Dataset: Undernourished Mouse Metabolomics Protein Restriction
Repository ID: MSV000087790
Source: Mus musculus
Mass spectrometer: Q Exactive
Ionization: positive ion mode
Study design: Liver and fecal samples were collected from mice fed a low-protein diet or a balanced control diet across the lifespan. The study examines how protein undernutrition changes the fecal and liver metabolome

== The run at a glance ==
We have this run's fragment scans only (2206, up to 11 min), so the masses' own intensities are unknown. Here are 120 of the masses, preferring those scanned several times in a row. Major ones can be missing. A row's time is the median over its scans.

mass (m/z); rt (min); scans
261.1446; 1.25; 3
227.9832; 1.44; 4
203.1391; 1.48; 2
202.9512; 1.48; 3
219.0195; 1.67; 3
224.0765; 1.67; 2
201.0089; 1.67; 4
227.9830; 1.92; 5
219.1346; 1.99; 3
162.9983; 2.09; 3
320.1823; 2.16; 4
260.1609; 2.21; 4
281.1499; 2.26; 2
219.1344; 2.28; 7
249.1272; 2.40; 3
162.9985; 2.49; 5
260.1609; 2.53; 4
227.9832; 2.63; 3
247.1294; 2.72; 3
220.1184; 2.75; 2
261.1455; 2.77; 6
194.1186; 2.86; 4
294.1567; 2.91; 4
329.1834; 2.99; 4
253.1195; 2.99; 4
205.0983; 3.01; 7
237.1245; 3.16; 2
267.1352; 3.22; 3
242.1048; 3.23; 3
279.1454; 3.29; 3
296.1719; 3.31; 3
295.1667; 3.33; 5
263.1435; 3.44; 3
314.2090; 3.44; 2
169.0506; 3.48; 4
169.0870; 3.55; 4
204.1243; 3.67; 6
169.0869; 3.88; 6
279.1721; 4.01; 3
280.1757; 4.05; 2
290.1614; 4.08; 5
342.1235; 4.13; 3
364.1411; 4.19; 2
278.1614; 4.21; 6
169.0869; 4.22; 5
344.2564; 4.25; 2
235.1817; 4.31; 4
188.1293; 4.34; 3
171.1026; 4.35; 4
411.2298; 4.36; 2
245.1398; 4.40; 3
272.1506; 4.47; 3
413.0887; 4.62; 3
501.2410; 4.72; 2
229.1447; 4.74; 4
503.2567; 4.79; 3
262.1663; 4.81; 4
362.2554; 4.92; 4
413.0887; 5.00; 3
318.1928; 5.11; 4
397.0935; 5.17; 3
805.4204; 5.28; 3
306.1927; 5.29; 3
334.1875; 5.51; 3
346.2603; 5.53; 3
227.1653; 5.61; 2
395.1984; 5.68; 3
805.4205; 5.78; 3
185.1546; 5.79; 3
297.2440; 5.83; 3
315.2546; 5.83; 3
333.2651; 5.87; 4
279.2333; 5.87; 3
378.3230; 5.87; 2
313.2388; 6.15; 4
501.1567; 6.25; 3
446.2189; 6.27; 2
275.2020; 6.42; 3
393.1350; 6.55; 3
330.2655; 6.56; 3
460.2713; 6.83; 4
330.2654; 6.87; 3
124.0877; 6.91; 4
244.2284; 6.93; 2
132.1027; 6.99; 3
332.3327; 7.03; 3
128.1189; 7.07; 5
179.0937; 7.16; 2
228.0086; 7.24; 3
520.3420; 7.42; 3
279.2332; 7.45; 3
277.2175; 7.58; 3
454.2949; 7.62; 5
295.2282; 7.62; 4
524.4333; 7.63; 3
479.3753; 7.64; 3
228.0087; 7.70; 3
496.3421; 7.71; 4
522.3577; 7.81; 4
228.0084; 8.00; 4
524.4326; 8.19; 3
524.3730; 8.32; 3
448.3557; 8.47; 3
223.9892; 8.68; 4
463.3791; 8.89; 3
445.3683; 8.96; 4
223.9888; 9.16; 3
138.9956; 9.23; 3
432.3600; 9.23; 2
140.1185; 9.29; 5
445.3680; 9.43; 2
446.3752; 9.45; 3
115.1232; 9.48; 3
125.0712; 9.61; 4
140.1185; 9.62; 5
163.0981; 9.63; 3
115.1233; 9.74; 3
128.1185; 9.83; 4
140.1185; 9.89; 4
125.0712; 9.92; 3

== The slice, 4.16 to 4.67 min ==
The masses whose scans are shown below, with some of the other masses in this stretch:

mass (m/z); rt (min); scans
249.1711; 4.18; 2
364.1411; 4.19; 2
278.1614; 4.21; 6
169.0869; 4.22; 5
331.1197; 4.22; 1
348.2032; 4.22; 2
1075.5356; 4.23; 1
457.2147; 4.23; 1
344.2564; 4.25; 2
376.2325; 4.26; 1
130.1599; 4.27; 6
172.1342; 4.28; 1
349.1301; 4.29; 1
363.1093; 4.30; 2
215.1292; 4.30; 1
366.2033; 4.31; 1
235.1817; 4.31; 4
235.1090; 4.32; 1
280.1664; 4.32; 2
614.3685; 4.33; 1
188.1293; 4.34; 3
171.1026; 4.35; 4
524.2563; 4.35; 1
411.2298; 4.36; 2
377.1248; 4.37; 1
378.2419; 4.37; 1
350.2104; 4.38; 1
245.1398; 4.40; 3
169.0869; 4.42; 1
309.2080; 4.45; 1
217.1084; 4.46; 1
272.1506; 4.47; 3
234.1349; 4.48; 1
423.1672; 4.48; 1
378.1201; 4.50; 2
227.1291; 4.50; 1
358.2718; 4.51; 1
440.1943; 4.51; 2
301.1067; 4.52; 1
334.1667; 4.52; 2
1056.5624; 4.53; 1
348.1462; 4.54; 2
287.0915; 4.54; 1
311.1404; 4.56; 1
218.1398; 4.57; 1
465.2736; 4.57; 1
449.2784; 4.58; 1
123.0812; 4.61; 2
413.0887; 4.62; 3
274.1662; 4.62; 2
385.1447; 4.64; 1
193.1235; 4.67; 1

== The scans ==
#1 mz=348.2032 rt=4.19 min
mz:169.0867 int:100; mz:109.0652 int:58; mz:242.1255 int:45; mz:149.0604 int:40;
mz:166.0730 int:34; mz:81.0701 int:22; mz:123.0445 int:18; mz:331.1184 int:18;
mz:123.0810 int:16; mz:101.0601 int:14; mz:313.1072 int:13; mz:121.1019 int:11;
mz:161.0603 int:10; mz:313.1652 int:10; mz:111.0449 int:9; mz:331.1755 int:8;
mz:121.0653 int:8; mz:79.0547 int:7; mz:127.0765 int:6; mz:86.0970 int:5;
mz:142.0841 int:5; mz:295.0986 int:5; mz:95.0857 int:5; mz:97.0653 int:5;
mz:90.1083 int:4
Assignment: Ion formula probably C16H30NO7+.
Annotated peaks:
79.0547 C6H7+
81.0701 C6H9+
95.0857 C7H11+
97.0653 C6H9O+
101.0601 C5H9O2+
109.0652 C7H9O+
111.0449 C6H7O2+
121.0653 C8H9O+
121.1019 C9H13+
123.0445 C7H7O2+
123.0810 C8H11O+
127.0765 C7H11O2+
149.0604 C9H9O2+
161.0603 C10H9O2+
169.0867 C9H13O3+
242.1255 C8H20NO7+
313.1652 C16H25O6+ (loss of H2O + NH3)
331.1755 C16H27O7+ (loss of NH3)

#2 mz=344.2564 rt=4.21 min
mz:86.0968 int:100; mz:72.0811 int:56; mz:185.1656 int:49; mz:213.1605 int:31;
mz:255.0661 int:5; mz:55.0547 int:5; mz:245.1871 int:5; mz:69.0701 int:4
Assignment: C17H34N3O4+; most likely C17H33N3O4 as [M+H]+. No structure assigned. Class: Polypeptides.
Annotated peaks:
55.0547 C4H7+
69.0701 C5H9+
72.0811 C4H10N+
86.0968 C5H12N+
185.1656 C10H21N2O+
213.1605 C11H21N2O2+
245.1871 C12H25N2O3+ (loss of C5H9NO)
Candidates for C17H33N3O4 [M+H]+, with the chance of each:
Val-Ile-Ile, CCC(C)C(NC(=O)C(NC(=O)C(N)C(C)C)C(C)CC)C(=O)O (0.06)
Val-Ile-Leu, CCC(C)C(NC(=O)C(N)C(C)C)C(=O)NC(CC(C)C)C(=O)O (0.04)
Val-Leu-Ile, CCC(C)C(NC(=O)C(CC(C)C)NC(=O)C(N)C(C)C)C(=O)O (0.03)
other (0.87)

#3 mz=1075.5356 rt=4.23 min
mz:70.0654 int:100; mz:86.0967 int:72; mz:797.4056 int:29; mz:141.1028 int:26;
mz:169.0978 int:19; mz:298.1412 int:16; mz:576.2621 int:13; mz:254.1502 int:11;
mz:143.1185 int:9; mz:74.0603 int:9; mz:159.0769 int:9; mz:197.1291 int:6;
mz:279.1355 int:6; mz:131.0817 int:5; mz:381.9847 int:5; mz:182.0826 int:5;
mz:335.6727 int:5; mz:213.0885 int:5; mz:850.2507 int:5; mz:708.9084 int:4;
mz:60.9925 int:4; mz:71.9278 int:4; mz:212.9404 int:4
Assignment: C49H75N10O17+; most likely C49H74N10O17 as [M+H]+. No structure assigned.
Annotated peaks:
60.9925 CHO3+
70.0654 C4H8N+
74.0603 C3H8NO+
86.0967 C5H12N+
131.0817 C5H11N2O2+
141.1028 C7H13N2O+
143.1185 C7H15N2O+
159.0769 C6H11N2O3+
169.0978 C8H13N2O2+
182.0826 C9H12NO3+
197.1291 C10H17N2O2+
254.1502 C12H20N3O3+

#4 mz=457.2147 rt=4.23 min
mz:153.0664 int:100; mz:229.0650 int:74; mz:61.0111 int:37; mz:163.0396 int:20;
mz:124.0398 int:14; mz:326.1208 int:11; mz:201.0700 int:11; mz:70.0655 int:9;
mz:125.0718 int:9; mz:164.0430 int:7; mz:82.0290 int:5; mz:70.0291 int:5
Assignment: Small ions: 125.0718 C6H9N2O+, 124.0398 C6H6NO2+, 70.0655 C4H8N+.

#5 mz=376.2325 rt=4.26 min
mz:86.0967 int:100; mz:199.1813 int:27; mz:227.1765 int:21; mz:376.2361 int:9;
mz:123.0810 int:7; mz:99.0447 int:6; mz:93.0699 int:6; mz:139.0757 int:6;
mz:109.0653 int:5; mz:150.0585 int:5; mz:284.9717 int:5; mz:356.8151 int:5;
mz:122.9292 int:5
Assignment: Formula candidates: C22H34NO2S+, score 0.12. Small ions: 123.0810 C8H11O+, 109.0653 C7H9O+, 99.0447 C5H7O2+, 93.0699 C7H9+, 86.0967 C5H12N+. Commonly read as 86.0967 (leucine or isoleucine immonium), though other structures fit.

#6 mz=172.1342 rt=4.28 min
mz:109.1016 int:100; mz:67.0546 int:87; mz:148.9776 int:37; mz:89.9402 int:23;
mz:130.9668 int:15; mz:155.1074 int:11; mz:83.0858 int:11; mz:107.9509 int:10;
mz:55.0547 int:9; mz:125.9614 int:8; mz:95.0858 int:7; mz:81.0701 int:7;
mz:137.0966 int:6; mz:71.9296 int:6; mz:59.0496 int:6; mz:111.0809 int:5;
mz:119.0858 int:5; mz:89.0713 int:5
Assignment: C9H18NO2+; most likely C9H14O2 as [M+NH4]+. No structure assigned.
Annotated peaks:
55.0547 C4H7+
59.0496 C3H7O+
67.0546 C5H7+
81.0701 C6H9+ (loss of C3H9NO2)
83.0858 C6H11+ (loss of C3H7NO2)
95.0858 C7H11+ (loss of C2H7NO2)
109.1016 C8H13+ (loss of CH5NO2)
111.0809 C7H11O+ (loss of C2H7NO)
119.0858 C9H11+ (loss of 2 H2O + NH3)
137.0966 C9H13O+ (loss of H2O + NH3)
155.1074 C9H15O2+ (loss of NH3)

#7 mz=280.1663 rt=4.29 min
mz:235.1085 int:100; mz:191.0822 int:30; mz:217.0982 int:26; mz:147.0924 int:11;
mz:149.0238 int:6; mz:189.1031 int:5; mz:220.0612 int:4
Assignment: Ion formula probably C14H22N3O3+.
Annotated peaks:
147.0924 C9H11N2+
149.0238 C8H5O3+
189.1031 C11H13N2O+ (loss of C3H9NO2)
191.0822 C10H11N2O2+ (loss of C4H11NO)
217.0982 C12H13N2O2+
235.1085 C12H15N2O3+ (loss of C2H7N)

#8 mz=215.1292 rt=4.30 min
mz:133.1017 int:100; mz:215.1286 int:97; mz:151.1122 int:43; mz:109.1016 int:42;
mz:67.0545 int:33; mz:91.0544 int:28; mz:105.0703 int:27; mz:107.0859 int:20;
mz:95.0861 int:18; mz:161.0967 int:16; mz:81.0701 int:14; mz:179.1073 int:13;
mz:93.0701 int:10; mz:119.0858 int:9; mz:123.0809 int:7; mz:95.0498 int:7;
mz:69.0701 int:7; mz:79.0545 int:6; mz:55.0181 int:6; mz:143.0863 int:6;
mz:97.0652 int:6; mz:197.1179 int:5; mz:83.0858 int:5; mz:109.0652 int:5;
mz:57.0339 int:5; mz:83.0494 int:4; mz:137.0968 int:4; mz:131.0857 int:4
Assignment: Tentatively the lipid FA 11:2;O2 (C11H18O4, [M+H]+).
Annotated peaks:
55.0181 C3H3O+
57.0339 C3H5O+
67.0545 C5H7+
69.0701 C5H9+
79.0545 C6H7+
81.0701 C6H9+
83.0494 C5H7O+
83.0858 C6H11+
91.0544 C7H7+
93.0701 C7H9+
95.0498 C6H7O+
95.0861 C7H11+
97.0652 C6H9O+
105.0703 C8H9+
107.0859 C8H11+
109.0652 C7H9O+
109.1016 C8H13+
119.0858 C9H11+
123.0809 C8H11O+ (loss of C3H8O3)
131.0857 C10H11+
133.1017 C10H13+
137.0968 C9H13O+ (loss of C2H6O3)
143.0863 C11H11+
151.1122 C10H15O+ (loss of CH2O2 + H2O)
161.0967 C11H13O+ (loss of 3 H2O)
179.1073 C11H15O2+ (loss of 2 H2O)
197.1179 C11H17O3+ (loss of H2O)
215.1286 C11H19O4+ precursor

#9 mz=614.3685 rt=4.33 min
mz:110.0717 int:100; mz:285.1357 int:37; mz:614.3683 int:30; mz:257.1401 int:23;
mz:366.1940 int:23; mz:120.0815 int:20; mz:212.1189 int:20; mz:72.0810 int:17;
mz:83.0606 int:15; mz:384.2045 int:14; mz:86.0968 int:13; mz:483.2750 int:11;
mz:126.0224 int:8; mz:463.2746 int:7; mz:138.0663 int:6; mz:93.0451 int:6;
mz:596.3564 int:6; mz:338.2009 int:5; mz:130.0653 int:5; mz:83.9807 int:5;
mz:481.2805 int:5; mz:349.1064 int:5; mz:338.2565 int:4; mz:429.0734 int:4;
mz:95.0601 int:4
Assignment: Formula candidates: C30H52N3O10+, score 0.34. Small ions: 138.0663 C6H8N3O+, 130.0653 C9H8N+, 120.0815 C8H10N+, 93.0451 C5H5N2+, 86.0968 C5H12N+, 83.0606 C4H7N2+, 72.0810 C4H10N+. Commonly read as 120.0815 (phenylalanine immonium), though other structures fit.

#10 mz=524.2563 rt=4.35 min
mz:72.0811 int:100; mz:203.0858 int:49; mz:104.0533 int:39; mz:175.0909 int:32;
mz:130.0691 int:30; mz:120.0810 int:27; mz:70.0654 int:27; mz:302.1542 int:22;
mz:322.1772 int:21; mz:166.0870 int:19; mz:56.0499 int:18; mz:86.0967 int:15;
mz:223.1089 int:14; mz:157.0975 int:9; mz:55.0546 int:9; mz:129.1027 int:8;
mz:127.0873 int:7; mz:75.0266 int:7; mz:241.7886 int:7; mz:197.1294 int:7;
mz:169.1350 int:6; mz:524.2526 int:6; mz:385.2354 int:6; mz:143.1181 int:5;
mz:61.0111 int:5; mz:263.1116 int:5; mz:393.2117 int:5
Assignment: Small ions: 169.1350 C9H17N2O+, 127.0873 C6H11N2O+, 120.0810 C8H10N+, 86.0967 C5H12N+, 72.0811 C4H10N+, 70.0654 C4H8N+, 56.0499 C3H6N+, 55.0546 C4H7+. Commonly read as 120.0810 (phenylalanine immonium), 70.0654 (proline immonium), though other structures fit.

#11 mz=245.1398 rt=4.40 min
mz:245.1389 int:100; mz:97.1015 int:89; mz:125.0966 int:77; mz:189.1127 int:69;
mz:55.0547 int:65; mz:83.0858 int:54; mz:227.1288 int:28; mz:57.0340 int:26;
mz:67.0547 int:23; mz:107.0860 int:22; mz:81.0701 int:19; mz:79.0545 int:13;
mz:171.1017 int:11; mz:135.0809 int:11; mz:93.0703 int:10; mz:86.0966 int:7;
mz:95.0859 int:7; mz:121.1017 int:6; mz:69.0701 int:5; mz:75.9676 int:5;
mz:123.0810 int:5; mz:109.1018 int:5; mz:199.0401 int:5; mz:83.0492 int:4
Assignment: Ion formula C12H21O5+; adduct and structure open.
Annotated peaks:
55.0547 C4H7+
57.0340 C3H5O+
67.0547 C5H7+
69.0701 C5H9+
79.0545 C6H7+
81.0701 C6H9+
83.0492 C5H7O+
83.0858 C6H11+
93.0703 C7H9+
95.0859 C7H11+
97.1015 C7H13+
107.0860 C8H11+
109.1018 C8H13+
121.1017 C9H13+
123.0810 C8H11O+
125.0966 C8H13O+
135.0809 C9H11O+
171.1017 C9H15O3+ (loss of C3H6O2)
189.1127 C9H17O4+ (loss of C3H4O)
227.1288 C12H19O4+ (loss of H2O)
245.1389 C12H21O5+ precursor

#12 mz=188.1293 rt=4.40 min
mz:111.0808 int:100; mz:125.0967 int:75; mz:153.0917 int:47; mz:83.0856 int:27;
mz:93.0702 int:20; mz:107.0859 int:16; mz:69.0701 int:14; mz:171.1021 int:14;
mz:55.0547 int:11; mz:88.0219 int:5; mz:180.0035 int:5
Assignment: Ion formula C9H18NO3+; adduct and structure open. Class: Lactones.
Annotated peaks:
55.0547 C4H7+
69.0701 C5H9+
83.0856 C6H11+
93.0702 C7H9+
107.0859 C8H11+
111.0808 C7H11O+ (loss of C2H7NO2)
125.0967 C8H13O+ (loss of CH5NO2)
153.0917 C9H13O2+ (loss of H2O + NH3)
171.1021 C9H15O3+ (loss of NH3)

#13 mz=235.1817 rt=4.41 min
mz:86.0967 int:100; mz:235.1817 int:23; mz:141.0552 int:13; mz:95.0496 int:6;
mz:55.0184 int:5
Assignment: C14H23N2O+; most likely C14H22N2O as [M+H]+. No structure assigned.
Annotated peaks:
55.0184 C3H3O+
86.0967 C5H12N+
95.0496 C6H7O+
235.1817 C14H23N2O+ precursor

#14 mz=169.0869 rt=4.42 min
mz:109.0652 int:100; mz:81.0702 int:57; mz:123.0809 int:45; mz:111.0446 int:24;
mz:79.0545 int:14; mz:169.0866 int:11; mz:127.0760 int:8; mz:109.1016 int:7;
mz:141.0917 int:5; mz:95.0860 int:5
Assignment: C9H13O3+; most likely C9H12O3 as [M+H]+. No structure assigned.
Annotated peaks:
79.0545 C6H7+ (loss of C3H6O3)
81.0702 C6H9+ (loss of C3H4O3)
95.0860 C7H11+ (loss of C2H2O3)
109.0652 C7H9O+ (loss of C2H4O2)
111.0446 C6H7O2+ (loss of C3H6O)
123.0809 C8H11O+ (loss of CH2O2)
127.0760 C7H11O2+ (loss of C2H2O)
141.0917 C8H13O2+ (loss of CO)
169.0866 C9H13O3+ precursor
Candidates for C9H12O3 [M+H]+, with the chance of each:
3-methyl-2-(3-oxobutyl)-2H-furan-5-one, CC(=O)CCC1OC(=O)C=C1C (0.27)
3,5-dimethyl-5-(2-oxopropyl)furan-2-one, CC(=O)CC1(C)C=C(C)C(=O)O1 (0.14)
CC(=O)CCC1=C(C)COC1=O (in silico) (0.05)
other (0.54)

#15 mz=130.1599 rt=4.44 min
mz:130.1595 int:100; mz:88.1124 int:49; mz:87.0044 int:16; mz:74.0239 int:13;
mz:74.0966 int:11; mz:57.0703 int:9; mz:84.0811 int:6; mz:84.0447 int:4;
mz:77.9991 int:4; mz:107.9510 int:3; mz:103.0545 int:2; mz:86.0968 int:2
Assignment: Ion formula C8H20N+; adduct and structure open. Class: Organonitrogen compounds.
Annotated peaks:
57.0703 C4H9+ (loss of C4H11N)
74.0966 C4H12N+ (loss of C4H8)
86.0968 C5H12N+ (loss of C3H8)
88.1124 C5H14N+ (loss of C3H6)
130.1595 C8H20N+ precursor

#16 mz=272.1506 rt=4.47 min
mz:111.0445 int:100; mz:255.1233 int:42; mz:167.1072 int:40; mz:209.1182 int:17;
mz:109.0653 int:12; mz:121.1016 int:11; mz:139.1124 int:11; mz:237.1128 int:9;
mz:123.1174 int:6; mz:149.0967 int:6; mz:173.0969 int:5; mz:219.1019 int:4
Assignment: C13H22NO5+; most likely C13H18O5 as [M+NH4]+. No structure assigned.
Annotated peaks:
109.0653 C7H9O+
111.0445 C6H7O2+
121.1016 C9H13+
123.1174 C9H15+
139.1124 C9H15O+
149.0967 C10H13O+
167.1072 C10H15O2+
173.0969 C12H13O+
209.1182 C12H17O3+ (loss of CH5NO2)
219.1019 C13H15O3+ (loss of 2 H2O + NH3)
237.1128 C13H17O4+ (loss of H2O + NH3)
255.1233 C13H19O5+ (loss of NH3)

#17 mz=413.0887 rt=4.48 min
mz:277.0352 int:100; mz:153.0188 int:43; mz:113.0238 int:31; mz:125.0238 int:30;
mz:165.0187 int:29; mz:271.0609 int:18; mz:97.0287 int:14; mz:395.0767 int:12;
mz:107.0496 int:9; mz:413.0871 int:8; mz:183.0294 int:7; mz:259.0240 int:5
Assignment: Ion formula C21H17O9+; adduct and structure open.
Annotated peaks:
97.0287 C5H5O2+
107.0496 C7H7O+
113.0238 C5H5O3+
125.0238 C6H5O3+
153.0188 C7H5O4+
165.0187 C8H5O4+
183.0294 C8H7O5+
259.0240 C13H7O6+
271.0609 C15H11O5+
277.0352 C13H9O7+
395.0767 C21H15O8+ (loss of H2O)
413.0871 C21H17O9+ precursor

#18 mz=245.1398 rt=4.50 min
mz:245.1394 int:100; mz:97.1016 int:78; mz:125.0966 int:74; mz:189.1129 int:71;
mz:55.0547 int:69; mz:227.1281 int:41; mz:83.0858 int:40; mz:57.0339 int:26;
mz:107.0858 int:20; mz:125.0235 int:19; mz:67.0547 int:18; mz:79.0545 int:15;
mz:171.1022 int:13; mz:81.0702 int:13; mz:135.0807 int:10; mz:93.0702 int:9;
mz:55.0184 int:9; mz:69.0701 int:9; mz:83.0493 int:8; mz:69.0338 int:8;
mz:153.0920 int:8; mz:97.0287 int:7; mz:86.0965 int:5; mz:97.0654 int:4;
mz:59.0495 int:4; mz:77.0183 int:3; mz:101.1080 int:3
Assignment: Ion formula C12H21O5+; adduct and structure open.
Annotated peaks:
55.0184 C3H3O+
55.0547 C4H7+
57.0339 C3H5O+
59.0495 C3H7O+
67.0547 C5H7+
69.0338 C4H5O+
69.0701 C5H9+
79.0545 C6H7+
81.0702 C6H9+
83.0493 C5H7O+
83.0858 C6H11+
93.0702 C7H9+
97.0287 C5H5O2+
97.0654 C6H9O+
97.1016 C7H13+
107.0858 C8H11+
125.0235 C6H5O3+
125.0966 C8H13O+
135.0807 C9H11O+
153.0920 C9H13O2+ (loss of C3H8O3)
171.1022 C9H15O3+ (loss of C3H6O2)
189.1129 C9H17O4+ (loss of C3H4O)
227.1281 C12H19O4+ (loss of H2O)
245.1394 C12H21O5+ precursor

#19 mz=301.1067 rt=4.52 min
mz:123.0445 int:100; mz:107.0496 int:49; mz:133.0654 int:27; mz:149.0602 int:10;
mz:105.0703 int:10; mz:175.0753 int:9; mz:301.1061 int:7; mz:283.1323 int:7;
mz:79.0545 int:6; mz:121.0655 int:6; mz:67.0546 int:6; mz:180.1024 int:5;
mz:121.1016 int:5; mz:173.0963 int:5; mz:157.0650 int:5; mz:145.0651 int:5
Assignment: Formula candidates: C17H17O5+, score 0.37. Small ions: 123.0445 C7H7O2+, 121.1016 C9H13+, 121.0655 C8H9O+, 107.0496 C7H7O+, 105.0703 C8H9+, 79.0545 C6H7+, 67.0546 C5H7+.

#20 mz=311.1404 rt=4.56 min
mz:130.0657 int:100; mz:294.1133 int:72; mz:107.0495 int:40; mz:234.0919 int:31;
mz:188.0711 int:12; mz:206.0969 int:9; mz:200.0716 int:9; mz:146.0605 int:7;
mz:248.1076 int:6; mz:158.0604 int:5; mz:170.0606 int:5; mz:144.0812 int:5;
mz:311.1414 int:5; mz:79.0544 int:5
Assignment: [M+H]+ of C18H18N2O3; a weak lead is O=C(O)C(Cc1c[nH]c2ccccc12)NCc1ccc(O)cc1 or something close to it.
Annotated peaks:
79.0544 C6H7+
107.0495 C7H7O+
130.0657 C9H8N+
144.0812 C10H10N+
146.0605 C9H8NO+
158.0604 C10H8NO+
170.0606 C11H8NO+
188.0711 C11H10NO2+
200.0716 C12H10NO2+
206.0969 C15H12N+
234.0919 C16H12NO+ (loss of C2H7NO2)
248.1076 C17H14NO+ (loss of CH5NO2)
294.1133 C18H16NO3+ (loss of NH3)
311.1414 C18H19N2O3+ precursor
Candidates for C18H18N2O3 [M+H]+, with the chance of each:
O=C(O)C(Cc1c[nH]c2ccccc12)NCc1ccc(O)cc1 (0.31)
other (0.69)

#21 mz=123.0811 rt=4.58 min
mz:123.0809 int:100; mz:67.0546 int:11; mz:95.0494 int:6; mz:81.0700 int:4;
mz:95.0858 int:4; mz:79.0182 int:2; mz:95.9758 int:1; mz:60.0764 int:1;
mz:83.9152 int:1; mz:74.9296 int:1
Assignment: C8H11O+; most likely C8H10O as [M+H]+. No structure assigned.
Annotated peaks:
67.0546 C5H7+ (loss of C3H4O)
79.0182 C5H3O+ (loss of C3H8)
81.0700 C6H9+ (loss of C2H2O)
95.0494 C6H7O+ (loss of C2H4)
95.0858 C7H11+ (loss of CO)
123.0809 C8H11O+ precursor
Candidates for C8H10O [M+H]+, with the chance of each:
4-Ethylphenol, CCc1ccc(O)cc1 (0.17)
2-Ethylphenol, CCc1ccccc1O (0.05)
3-Ethylphenol, CCc1cccc(O)c1 (0.05)
other (0.73)

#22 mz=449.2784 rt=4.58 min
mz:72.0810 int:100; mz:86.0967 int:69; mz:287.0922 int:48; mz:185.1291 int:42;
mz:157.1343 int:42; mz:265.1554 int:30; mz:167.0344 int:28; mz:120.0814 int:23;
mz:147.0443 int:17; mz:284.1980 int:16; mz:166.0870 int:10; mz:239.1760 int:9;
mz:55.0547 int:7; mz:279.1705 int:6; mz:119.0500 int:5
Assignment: C23H37N4O5+; most likely C23H36N4O5 as [M+H]+. No structure assigned. Class: Polypeptides. A better scan would help confirm this.
Annotated peaks:
55.0547 C4H7+
72.0810 C4H10N+
86.0967 C5H12N+
119.0500 C8H7O+
120.0814 C8H10N+
147.0443 C9H7O2+
157.1343 C8H17N2O+
166.0870 C9H12NO2+
167.0344 C8H7O4+
185.1291 C9H17N2O2+
239.1760 C13H23N2O2+
265.1554 C14H21N2O3+
279.1705 C15H23N2O3+
284.1980 C14H26N3O3+

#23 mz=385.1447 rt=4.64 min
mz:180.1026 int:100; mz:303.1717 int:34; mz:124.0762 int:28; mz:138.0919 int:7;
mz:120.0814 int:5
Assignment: Formula candidates: C17H25N2O6S+, score 0.48. Small ions: 138.0919 C8H12NO+, 124.0762 C7H10NO+, 120.0814 C8H10N+.

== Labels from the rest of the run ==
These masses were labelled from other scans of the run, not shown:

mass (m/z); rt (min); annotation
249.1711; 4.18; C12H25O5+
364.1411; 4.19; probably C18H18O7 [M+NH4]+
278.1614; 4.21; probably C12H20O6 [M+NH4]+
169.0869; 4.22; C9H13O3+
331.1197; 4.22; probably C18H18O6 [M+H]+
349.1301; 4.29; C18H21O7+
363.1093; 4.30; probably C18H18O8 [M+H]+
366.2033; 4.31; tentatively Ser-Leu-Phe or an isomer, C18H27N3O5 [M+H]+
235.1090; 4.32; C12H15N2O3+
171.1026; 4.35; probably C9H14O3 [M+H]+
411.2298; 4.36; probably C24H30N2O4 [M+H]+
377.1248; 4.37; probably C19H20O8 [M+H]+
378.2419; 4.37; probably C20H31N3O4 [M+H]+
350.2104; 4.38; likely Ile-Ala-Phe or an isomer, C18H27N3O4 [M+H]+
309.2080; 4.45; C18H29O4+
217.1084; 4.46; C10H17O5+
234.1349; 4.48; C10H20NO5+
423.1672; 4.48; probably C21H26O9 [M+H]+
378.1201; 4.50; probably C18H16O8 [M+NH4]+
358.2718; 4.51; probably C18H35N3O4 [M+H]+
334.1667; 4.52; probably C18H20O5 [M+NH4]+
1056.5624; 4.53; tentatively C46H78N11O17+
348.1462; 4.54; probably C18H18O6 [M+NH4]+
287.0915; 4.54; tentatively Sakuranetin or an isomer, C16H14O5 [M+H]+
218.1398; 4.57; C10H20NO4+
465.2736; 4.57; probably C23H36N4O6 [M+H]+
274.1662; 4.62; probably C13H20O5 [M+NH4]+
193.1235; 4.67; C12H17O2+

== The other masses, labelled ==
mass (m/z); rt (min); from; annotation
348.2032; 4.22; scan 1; tentatively C16H30NO7+
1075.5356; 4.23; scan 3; probably C49H74N10O17 [M+H]+
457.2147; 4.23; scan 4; not assigned
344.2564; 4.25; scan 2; probably C17H33N3O4 [M+H]+
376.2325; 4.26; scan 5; not assigned
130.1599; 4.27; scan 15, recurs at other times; C8H20N+ (perhaps background, or a peak's tail)
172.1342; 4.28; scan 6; probably C9H14O2 [M+NH4]+
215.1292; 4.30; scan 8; tentatively FA 11:2;O2, C11H18O4 [M+H]+
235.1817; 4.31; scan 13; probably C14H22N2O [M+H]+
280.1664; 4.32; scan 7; tentatively C14H22N3O3+
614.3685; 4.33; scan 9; not assigned
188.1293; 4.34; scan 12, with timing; probably [M+NH4]+ of the molecule that gives 171.1026 (C9H14O3)
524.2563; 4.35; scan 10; not assigned
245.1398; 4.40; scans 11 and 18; C12H21O5+
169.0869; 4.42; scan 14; probably C9H12O3 [M+H]+
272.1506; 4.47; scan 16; probably C13H18O5 [M+NH4]+
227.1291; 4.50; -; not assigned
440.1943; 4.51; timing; probably [M+NH4]+ of the molecule that gives 423.1672 (C21H26O9)
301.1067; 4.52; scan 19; not assigned
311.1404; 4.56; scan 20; tentatively O=C(O)C(Cc1c[nH]c2ccccc12)NCc1ccc(O)cc1 or an isomer, C18H18N2O3 [M+H]+
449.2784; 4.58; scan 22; probably C23H36N4O5 [M+H]+
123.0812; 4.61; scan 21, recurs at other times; probably C8H10O [M+H]+ (perhaps background, or a peak's tail)
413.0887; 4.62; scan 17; C21H17O9+
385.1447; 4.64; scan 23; not assigned

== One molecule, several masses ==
- At 4.35 min, 2 masses probably come from one molecule, C9H14O3: 171.1026 [M+H]+ and 188.1293 [M+NH4]+.
- At 4.48 min, 2 masses probably come from one molecule, C21H26O9: 423.1672 [M+H]+ and 440.1943 [M+NH4]+.